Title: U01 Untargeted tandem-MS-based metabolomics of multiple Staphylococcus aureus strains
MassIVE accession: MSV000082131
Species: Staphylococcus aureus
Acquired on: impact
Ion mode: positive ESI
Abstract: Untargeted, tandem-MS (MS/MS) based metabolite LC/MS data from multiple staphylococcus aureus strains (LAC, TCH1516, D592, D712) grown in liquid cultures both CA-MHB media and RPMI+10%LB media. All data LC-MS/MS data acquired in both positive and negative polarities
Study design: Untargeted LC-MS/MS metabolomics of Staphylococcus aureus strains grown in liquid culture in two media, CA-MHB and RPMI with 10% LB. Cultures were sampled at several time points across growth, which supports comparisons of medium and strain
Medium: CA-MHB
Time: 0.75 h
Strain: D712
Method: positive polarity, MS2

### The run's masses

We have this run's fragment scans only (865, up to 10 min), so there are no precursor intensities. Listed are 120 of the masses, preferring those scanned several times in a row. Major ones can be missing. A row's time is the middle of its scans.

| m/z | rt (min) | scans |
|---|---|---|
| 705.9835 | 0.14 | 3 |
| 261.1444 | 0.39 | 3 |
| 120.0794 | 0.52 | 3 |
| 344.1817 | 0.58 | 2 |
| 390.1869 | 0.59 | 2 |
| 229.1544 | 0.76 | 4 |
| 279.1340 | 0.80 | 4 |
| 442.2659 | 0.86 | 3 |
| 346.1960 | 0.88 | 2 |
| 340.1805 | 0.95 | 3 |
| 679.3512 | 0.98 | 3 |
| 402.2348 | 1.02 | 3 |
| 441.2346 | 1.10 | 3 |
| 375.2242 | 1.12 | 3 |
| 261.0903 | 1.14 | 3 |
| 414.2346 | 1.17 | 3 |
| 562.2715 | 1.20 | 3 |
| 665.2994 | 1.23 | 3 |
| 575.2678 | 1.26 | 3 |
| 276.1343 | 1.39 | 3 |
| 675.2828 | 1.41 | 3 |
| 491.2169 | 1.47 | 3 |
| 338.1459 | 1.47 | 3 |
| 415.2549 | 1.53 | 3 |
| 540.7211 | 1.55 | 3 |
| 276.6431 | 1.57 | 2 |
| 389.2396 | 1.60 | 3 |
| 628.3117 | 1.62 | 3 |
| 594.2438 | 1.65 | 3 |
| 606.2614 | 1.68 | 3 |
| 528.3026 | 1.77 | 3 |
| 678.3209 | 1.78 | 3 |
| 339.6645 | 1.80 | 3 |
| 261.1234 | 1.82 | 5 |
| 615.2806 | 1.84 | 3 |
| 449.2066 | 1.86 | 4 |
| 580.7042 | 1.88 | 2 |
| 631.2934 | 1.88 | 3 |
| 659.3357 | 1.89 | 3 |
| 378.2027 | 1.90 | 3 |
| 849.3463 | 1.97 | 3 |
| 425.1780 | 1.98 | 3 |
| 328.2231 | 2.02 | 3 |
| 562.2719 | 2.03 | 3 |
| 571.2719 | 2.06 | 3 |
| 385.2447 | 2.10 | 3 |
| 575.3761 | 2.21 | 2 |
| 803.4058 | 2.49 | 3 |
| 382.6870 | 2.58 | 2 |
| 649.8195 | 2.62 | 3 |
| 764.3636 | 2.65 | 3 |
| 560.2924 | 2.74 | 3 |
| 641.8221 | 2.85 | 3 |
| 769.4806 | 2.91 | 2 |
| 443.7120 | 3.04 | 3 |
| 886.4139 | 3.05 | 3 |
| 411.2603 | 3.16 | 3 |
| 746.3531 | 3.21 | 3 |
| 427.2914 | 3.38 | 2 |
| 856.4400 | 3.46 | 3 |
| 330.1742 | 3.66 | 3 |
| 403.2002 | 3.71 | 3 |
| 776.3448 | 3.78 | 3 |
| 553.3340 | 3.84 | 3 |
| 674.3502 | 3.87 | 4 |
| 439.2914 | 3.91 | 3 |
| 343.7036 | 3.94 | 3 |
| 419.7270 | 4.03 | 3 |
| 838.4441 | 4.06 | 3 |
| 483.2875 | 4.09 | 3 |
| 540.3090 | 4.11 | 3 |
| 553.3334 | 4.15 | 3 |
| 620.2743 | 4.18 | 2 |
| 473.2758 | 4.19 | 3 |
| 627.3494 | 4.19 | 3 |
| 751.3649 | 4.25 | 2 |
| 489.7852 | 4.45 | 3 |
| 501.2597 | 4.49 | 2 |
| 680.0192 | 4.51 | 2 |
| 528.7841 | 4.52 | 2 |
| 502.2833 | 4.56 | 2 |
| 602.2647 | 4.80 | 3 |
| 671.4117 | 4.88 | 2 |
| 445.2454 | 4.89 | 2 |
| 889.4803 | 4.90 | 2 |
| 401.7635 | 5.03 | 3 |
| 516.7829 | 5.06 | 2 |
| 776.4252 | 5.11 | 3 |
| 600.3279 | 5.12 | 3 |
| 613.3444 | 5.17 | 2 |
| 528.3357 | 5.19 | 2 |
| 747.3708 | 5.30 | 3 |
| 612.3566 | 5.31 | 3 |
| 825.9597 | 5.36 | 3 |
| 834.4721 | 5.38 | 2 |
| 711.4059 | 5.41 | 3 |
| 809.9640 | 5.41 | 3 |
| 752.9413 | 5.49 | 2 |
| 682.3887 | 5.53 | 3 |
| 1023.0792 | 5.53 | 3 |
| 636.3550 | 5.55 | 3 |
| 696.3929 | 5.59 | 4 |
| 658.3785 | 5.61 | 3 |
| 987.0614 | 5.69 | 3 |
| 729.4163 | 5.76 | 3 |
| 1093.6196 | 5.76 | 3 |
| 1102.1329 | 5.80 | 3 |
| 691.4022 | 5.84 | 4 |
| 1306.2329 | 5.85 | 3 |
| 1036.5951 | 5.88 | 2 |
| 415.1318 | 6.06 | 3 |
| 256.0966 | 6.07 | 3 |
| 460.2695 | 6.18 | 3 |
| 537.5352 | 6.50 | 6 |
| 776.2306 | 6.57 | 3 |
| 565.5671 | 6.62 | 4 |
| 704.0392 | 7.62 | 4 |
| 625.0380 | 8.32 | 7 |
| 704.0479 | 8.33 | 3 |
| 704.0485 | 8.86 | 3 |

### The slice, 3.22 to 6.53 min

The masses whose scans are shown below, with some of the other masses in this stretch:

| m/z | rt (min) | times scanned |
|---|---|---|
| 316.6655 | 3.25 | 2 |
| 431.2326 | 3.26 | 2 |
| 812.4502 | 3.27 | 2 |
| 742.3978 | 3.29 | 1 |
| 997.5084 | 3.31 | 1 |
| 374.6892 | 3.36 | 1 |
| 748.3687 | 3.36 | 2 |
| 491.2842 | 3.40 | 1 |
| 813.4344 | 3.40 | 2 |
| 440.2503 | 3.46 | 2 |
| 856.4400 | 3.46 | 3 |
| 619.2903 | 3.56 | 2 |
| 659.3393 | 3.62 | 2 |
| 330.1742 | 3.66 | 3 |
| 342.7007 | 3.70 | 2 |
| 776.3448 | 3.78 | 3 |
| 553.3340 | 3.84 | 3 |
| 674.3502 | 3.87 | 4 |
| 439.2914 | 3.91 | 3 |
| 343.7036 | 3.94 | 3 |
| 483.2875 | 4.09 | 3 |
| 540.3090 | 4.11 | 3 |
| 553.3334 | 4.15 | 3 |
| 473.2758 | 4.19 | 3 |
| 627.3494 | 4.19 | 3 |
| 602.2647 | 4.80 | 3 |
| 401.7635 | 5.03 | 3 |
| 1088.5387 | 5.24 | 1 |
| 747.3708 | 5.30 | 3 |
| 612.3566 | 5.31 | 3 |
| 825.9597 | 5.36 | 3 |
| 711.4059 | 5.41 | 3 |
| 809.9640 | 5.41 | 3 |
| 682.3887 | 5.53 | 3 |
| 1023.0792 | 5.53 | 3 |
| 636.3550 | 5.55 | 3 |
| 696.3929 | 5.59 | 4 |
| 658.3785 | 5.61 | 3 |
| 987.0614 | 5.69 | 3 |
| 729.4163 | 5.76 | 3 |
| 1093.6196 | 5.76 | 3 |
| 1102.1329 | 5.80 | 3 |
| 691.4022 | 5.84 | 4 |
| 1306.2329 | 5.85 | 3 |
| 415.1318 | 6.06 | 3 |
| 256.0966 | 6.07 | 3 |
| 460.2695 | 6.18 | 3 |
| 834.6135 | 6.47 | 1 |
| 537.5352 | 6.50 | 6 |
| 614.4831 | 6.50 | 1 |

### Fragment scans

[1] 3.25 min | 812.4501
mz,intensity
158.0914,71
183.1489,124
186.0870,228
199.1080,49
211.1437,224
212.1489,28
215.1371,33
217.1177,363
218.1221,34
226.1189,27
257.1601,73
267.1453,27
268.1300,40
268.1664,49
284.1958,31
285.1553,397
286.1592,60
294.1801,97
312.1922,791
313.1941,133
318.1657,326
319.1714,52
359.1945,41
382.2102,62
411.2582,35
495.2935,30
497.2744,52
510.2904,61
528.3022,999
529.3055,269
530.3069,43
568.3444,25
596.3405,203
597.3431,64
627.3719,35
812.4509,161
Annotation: Ion C36H62N9O12+, likely [M+H]+ of C36H61N9O12; structure open. (p = 0.80).
Peaks: 158.0914 C6H12N3O2+ | 183.1489 C10H19N2O+ | 186.0870 C7H12N3O3+ | 199.1080 C9H15N2O3+ | 211.1437 C11H19N2O2+ | 257.1601 C11H21N4O3+ | 294.1801 C15H24N3O3+ | 812.4509 C36H62N9O12+ precursor

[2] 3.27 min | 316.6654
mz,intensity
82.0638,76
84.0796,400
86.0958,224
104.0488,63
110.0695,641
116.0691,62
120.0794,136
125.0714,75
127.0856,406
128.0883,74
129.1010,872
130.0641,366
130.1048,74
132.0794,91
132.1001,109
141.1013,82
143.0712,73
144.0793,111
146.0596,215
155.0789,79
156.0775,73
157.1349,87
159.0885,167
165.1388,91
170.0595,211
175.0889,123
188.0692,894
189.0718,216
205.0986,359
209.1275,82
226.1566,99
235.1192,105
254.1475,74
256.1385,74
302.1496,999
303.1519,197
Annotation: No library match. No confident formula. Low-mass fragments fit 116.0691 C5H10NO2+, 104.0488 C7H6N+, 86.0958 C5H12N+, 84.0796 C5H10N+. Commonly read as 86.0958 (leucine or isoleucine immonium), 84.0796 (lysine or pipecolate immonium), though other structures fit.

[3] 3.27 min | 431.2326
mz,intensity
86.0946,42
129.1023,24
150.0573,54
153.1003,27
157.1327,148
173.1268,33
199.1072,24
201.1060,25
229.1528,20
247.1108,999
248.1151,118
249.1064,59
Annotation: Tentatively CCC(C)C(NC(=O)C(C)N)C(=O)N1CCCC1C(=O)NC(CCSC)C(=O)O or a related isomer (C19H34N4O5S, [M+H]+). (p = 0.51). Likely class: Polypeptides.
Candidates for C19H34N4O5S [M+H]+, with the chance of each: CCC(C)C(NC(=O)C(C)N)C(=O)N1CCCC1C(=O)NC(CCSC)C(=O)O 35% | CSCCC(NC(=O)C1CCCN1C(=O)C(CC(C)C)NC(=O)C(C)N)C(=O)O 18% | not listed 47%
Peaks: 150.0573 C5H12NO2S+ | 157.1327 C8H17N2O+ | 247.1108 C10H19N2O3S+ (C9H16N2O2 lost)

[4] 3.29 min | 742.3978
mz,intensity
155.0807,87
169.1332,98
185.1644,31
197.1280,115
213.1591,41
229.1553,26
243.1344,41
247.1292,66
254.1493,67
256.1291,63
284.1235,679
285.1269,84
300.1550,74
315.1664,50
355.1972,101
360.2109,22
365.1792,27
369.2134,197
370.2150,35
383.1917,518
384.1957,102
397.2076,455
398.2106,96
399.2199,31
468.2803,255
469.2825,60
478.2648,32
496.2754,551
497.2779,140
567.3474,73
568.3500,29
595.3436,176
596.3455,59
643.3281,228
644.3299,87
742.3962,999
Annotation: Tentatively CCC(C)C(NC(=O)C(CCC(=O)O)NC(=O)CNC(=O)C1CCCN1C(=O)C(N)C(C)C)C(=O)NC(C(=O)NC(CCC(=O)O)C(=O)O)C(C)C or a related isomer (C33H55N7O12, [M+H]+). (p = 0.62).
Peaks: 155.0807 C7H11N2O2+ | 169.1332 C9H17N2O+ | 185.1644 C10H21N2O+ | 197.1280 C10H17N2O2+ | 213.1591 C11H21N2O2+ | 254.1493 C12H20N3O3+ | 643.3281 C28H47N6O11+ (C5H9NO lost) | 742.3962 C33H56N7O12+ precursor

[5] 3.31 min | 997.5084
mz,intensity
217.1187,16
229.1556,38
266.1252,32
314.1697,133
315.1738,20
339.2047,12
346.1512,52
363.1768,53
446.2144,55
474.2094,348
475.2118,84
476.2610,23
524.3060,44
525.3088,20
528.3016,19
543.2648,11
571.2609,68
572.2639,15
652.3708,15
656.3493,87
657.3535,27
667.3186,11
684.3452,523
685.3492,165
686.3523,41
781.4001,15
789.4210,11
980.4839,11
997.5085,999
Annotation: Ion C46H69N12O13+, likely [M+H]+ of C46H68N12O13; structure open. (p = 0.73).
Candidates for C46H68N12O13 [M+H]+, with the chance of each: CC(C)CC(NC(=O)C1CCCN1C(=O)C(CCC(N)=O)NC(=O)C(Cc1cnc[nH]1)NC(=O)C1CCCN1C(=O)C1CCC(=O)N1)C(=O)N1CCCC1C(=O)N1CCCC1C(=O)NC(C(=O)O)C(C)O (in silico) 8% | CCC(C)C(NC(=O)C1CCCN1C(=O)C(CCC(N)=O)NC(=O)C(Cc1cnc[nH]1)NC(=O)C1CCCN1C(=O)C1CCC(=O)N1)C(=O)N1CCCC1C(=O)N1CCCC1C(=O)NC(C(=O)O)C(C)O (in silico) 3% | not listed 89%

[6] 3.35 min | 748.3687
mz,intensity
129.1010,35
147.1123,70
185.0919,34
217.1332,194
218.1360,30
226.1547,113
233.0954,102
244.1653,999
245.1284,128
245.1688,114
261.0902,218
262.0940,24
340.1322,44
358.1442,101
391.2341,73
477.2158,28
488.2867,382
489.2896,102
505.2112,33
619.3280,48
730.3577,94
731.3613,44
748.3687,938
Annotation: Likely CSCCC(NC(=O)C(N)CCC(=O)O)C(=O)N1CCCC1C(=O)NC(Cc1ccccc1)C(=O)N1CCCC1C(=O)NC(CCCCN)C(=O)O or a close isomer (C35H53N7O9S, [M+H]+). (p = 0.76). Likely class: Polypeptides.
Peaks: 147.1123 C6H15N2O2+ | 217.1332 C13H17N2O+ | 226.1547 C11H20N3O2+ | 244.1653 C11H22N3O3+ | 245.1284 C14H17N2O2+ | 730.3577 C35H52N7O8S+ (H2O lost) | 748.3687 C35H54N7O9S+ precursor

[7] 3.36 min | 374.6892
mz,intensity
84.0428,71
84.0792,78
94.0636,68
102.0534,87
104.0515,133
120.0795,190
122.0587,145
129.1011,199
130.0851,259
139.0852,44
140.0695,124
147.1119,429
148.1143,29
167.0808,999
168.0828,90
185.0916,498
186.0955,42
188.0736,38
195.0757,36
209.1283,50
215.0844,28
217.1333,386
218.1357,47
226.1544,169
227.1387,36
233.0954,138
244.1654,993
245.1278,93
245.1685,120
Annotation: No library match. No confident formula. Low-mass fragments fit 102.0534 C4H8NO2+, 84.0792 C5H10N+.

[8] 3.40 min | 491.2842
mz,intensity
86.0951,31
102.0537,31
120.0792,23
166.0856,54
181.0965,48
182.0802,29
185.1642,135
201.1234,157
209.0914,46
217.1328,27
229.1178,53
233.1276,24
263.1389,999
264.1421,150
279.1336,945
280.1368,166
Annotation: Best ion formula, uncertain: C25H39N4O6+. (p = 0.61).
Peaks: 166.0856 C9H12NO2+ | 181.0965 C9H13N2O2+ | 185.1642 C10H21N2O+ | 201.1234 C9H17N2O3+ | 209.0914 C10H13N2O3+ | 229.1178 C10H17N2O4+ | 263.1389 C14H19N2O3+ | 279.1336 C14H19N2O4+

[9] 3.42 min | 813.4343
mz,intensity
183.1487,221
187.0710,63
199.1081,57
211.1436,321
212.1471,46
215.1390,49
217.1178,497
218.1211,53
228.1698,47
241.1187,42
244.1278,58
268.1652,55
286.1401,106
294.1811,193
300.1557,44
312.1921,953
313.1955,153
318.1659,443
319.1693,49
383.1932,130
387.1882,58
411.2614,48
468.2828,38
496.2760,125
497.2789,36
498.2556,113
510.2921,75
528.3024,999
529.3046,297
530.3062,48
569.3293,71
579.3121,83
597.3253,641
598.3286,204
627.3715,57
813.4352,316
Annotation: Ion C36H61N8O13+, likely [M+H]+ of C36H60N8O13; structure open. (p = 0.81).
Peaks: 183.1487 C10H19N2O+ | 199.1081 C9H15N2O3+ | 211.1436 C11H19N2O2+ | 215.1390 C10H19N2O3+ | 228.1698 C11H22N3O2+ | 268.1652 C13H22N3O3+ | 294.1811 C15H24N3O3+ | 813.4352 C36H61N8O13+ precursor

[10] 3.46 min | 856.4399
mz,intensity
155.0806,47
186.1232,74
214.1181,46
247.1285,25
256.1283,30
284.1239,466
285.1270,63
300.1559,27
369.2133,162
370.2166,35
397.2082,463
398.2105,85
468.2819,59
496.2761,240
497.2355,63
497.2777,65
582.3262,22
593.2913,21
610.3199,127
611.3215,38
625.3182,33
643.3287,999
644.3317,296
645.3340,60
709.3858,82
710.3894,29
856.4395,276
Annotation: Ion C37H62N9O14+, likely [M+H]+ of C37H61N9O14; structure open. (p = 0.85). Likely class: Carboxylic acids and derivatives.
Candidates for C37H61N9O14 [M+H]+, with the chance of each: CCC(C)C(NC(=O)C(CCC(=O)O)NC(=O)CNC(=O)C1CCCN1C(=O)C(NC(=O)C(N)CC(N)=O)C(C)C)C(=O)NC(C(=O)NC(CCC(=O)O)C(=O)O)C(C)C (in silico) 7% | CC(C)CC(NC(=O)C(CCC(=O)O)NC(=O)CNC(=O)C1CCCN1C(=O)C(NC(=O)C(N)CC(N)=O)C(C)C)C(=O)NC(C(=O)NC(CCC(=O)O)C(=O)O)C(C)C (in silico) 4% | not listed 89%
Peaks: 155.0806 C7H11N2O2+ | 186.1232 C8H16N3O2+ | 214.1181 C9H16N3O3+ | 856.4395 C37H62N9O14+ precursor

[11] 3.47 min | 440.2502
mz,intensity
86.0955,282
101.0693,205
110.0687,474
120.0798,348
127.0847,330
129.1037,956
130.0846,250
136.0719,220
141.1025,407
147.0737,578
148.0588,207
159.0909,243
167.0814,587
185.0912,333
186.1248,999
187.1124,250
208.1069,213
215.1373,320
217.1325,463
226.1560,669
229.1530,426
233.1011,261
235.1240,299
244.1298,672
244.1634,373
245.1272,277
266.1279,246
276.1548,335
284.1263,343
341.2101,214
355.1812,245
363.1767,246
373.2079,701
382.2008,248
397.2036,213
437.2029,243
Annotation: Ion C20H34N5O6+, likely [M+H]+ of C20H33N5O6; structure open. A better scan would help confirm this. (p = 0.90).
Candidates for C20H33N5O6 [M+H]+, with the chance of each: CC(C)C(NC(=O)C1CCCN1)C(=O)N1CCCC1C(=O)NC(CCC(N)=O)C(=O)O (in silico) 13% | not listed 87%
Peaks: 86.0955 C5H12N+ | 120.0798 C8H10N+ | 130.0846 C6H12NO2+ | 136.0719 C3H10N3O3+ | 141.1025 C7H13N2O+ | 148.0588 C5H10NO4+ | 159.0909 C10H11N2+ | 167.0814 C8H11N2O2+ | 185.0912 C8H13N2O3+ | 187.1124 C13H15O+ | 208.1069 C10H14N3O2+ | 215.1373 C10H19N2O3+ | 217.1325 C13H17N2O+ | 229.1530 C11H21N2O3+ | 244.1634 C11H22N3O3+ (C9H12N2O3 lost) | 245.1272 C14H17N2O2+ (C6H17N3O4 lost) | 276.1548 C11H22N3O5+ (C9H12N2O lost) | 284.1263 C17H18NO3+ | 373.2079 C16H29N4O6+ (C4H5N lost) | 397.2036 C18H29N4O6+ (C2H5N lost)

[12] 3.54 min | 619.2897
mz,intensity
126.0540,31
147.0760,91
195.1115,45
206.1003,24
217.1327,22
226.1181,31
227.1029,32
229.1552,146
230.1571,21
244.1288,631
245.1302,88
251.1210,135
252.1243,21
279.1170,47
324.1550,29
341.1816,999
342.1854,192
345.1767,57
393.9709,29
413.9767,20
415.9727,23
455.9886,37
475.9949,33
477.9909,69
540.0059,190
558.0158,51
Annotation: Ion C29H43N6O7S+, likely [M+H]+ of C29H42N6O7S; structure open. (p = 0.84). Likely class: Polypeptides.
Candidates for C29H42N6O7S [M+H]+, with the chance of each: CSCCC(N)C(=O)NC(Cc1ccccc1)C(=O)N1CCCC1C(=O)N1CCCC1C(=O)NC(CCC(N)=O)C(=O)O (in silico) 19% | not listed 81%
Peaks: 147.0760 C5H11N2O3+ | 195.1115 C10H15N2O2+ | 229.1552 C11H21N2O3+ | 244.1288 C10H18N3O4+

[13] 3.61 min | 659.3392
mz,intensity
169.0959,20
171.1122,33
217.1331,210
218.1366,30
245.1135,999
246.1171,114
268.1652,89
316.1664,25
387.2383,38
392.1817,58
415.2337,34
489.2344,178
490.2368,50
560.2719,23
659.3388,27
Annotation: Likely CC(NC(=O)C(N)C(C)C)C(=O)N1CCCC1C(=O)NC(Cc1ccccc1)C(=O)N1CCCC1C(=O)NC(CCC(=O)O)C(=O)O or a close isomer (C32H46N6O9, [M+H]+). (p = 0.80). Likely class: Carboxylic acids and derivatives.
Peaks: 217.1331 C13H17N2O+ | 268.1652 C13H22N3O3+ | 659.3388 C32H47N6O9+ precursor

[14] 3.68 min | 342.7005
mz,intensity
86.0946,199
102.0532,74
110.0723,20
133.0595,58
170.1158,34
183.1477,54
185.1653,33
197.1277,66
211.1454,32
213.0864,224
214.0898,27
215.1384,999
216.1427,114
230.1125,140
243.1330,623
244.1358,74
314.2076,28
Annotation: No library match. No confident formula. Low-mass fragments fit 102.0532 C4H8NO2+, 86.0946 C5H12N+. Commonly read as 86.0946 (leucine or isoleucine immonium), though other structures fit.

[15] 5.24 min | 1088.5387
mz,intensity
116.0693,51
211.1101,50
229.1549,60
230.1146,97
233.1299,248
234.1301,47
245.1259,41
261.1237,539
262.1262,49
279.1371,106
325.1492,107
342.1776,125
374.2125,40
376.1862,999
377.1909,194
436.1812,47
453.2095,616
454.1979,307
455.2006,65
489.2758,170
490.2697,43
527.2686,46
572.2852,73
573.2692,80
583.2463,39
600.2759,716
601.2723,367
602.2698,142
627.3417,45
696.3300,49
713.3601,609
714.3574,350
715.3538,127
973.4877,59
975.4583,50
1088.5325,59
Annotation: Best ion formula, uncertain: C53H74N11O14+. (p = 0.52).
Peaks: 116.0693 C5H10NO2+ | 211.1101 C15H15O+ | 229.1549 C11H21N2O3+ | 233.1299 C18H17+ | 279.1371 C19H19O2+ | 1088.5325 C53H74N11O14+ precursor

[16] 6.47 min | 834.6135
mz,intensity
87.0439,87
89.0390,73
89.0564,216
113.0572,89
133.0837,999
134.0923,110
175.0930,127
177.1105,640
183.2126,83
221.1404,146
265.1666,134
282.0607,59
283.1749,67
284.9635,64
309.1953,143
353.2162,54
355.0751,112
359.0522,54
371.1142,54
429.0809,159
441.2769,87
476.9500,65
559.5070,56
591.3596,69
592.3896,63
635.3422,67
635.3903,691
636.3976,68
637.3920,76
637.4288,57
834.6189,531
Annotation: Best ion formula, uncertain: C41H88NO15+.

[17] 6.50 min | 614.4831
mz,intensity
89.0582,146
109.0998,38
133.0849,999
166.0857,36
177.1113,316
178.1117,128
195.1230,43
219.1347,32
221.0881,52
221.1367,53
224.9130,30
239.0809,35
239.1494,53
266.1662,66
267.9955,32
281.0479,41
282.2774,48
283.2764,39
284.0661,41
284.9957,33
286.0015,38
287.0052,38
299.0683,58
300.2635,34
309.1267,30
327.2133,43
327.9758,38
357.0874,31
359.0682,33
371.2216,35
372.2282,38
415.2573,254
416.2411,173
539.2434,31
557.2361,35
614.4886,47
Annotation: Best ion formula, uncertain: C31H68NO10+. (p = 0.63).
Candidates for C31H64O10 [M+NH4]+, with the chance of each: CCCCCCCCCCCCCOCCOCCOCCOCCOCCOCCOCCOCCOCCO 19% | not listed 81%
Peaks: 89.0582 C4H9O2+ | 133.0849 C6H13O3+ | 177.1113 C8H17O4+ | 195.1230 C8H19O5+ | 221.1367 C10H21O5+ | 239.1494 C10H23O6+ | 282.2774 C18H36NO+ | 327.2133 C18H31O5+

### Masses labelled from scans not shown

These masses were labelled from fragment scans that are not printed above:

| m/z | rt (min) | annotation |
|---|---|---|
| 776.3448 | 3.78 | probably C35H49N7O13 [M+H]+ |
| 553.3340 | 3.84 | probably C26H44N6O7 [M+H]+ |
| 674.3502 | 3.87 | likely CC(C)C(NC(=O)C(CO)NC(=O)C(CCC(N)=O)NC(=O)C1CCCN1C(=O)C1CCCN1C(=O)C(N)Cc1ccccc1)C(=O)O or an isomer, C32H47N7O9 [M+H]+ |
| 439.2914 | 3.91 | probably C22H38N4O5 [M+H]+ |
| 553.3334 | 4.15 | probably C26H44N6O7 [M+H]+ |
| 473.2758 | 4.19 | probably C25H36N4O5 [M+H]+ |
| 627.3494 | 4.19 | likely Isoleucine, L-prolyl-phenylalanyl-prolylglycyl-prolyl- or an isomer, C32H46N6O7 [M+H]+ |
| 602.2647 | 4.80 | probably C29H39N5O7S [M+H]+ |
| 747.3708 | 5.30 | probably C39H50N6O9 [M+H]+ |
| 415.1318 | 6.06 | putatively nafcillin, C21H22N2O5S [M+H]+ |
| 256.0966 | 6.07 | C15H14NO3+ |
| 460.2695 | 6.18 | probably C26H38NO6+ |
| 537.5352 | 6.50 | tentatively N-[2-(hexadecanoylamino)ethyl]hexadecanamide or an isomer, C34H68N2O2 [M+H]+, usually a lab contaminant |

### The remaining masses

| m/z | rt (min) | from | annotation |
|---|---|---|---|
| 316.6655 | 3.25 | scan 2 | unknown |
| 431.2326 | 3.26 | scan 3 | tentatively CCC(C)C(NC(=O)C(C)N)C(=O)N1CCCC1C(=O)NC(CCSC)C(=O)O or an isomer, C19H34N4O5S [M+H]+ |
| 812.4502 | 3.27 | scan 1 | probably C36H61N9O12 [M+H]+ |
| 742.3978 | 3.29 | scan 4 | tentatively CCC(C)C(NC(=O)C(CCC(=O)O)NC(=O)CNC(=O)C1CCCN1C(=O)C(N)C(C)C)C(=O)NC(C(=O)NC(CCC(=O)O)C(=O)O)C(C)C or an isomer, C33H55N7O12 [M+H]+ |
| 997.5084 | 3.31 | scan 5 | probably C46H68N12O13 [M+H]+ |
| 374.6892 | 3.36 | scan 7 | unknown |
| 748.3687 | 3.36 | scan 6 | likely CSCCC(NC(=O)C(N)CCC(=O)O)C(=O)N1CCCC1C(=O)NC(Cc1ccccc1)C(=O)N1CCCC1C(=O)NC(CCCCN)C(=O)O or an isomer, C35H53N7O9S [M+H]+ |
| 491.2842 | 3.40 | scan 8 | tentatively C25H39N4O6+ |
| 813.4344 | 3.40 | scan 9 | probably C36H60N8O13 [M+H]+ |
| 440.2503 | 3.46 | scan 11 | probably C20H33N5O6 [M+H]+ |
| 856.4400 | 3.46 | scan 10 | probably C37H61N9O14 [M+H]+ |
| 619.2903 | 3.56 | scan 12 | probably C29H42N6O7S [M+H]+ |
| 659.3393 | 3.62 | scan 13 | likely CC(NC(=O)C(N)C(C)C)C(=O)N1CCCC1C(=O)NC(Cc1ccccc1)C(=O)N1CCCC1C(=O)NC(CCC(=O)O)C(=O)O or an isomer, C32H46N6O9 [M+H]+ |
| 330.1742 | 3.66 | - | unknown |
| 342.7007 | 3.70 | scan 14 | unknown |
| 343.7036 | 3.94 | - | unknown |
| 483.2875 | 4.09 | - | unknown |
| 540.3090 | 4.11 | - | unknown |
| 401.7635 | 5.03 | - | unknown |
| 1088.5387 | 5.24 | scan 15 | tentatively C53H74N11O14+ |
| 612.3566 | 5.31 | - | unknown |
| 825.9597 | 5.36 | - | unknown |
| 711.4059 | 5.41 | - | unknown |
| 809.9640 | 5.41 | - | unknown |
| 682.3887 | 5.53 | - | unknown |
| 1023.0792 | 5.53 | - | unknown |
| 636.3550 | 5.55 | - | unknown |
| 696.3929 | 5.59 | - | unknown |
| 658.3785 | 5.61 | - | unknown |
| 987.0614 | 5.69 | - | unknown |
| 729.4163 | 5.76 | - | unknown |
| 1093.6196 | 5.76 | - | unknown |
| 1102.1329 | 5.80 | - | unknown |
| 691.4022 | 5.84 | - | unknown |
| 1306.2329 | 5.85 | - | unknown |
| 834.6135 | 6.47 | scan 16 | tentatively C41H88NO15+ |
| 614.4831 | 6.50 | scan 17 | tentatively C31H68NO10+ |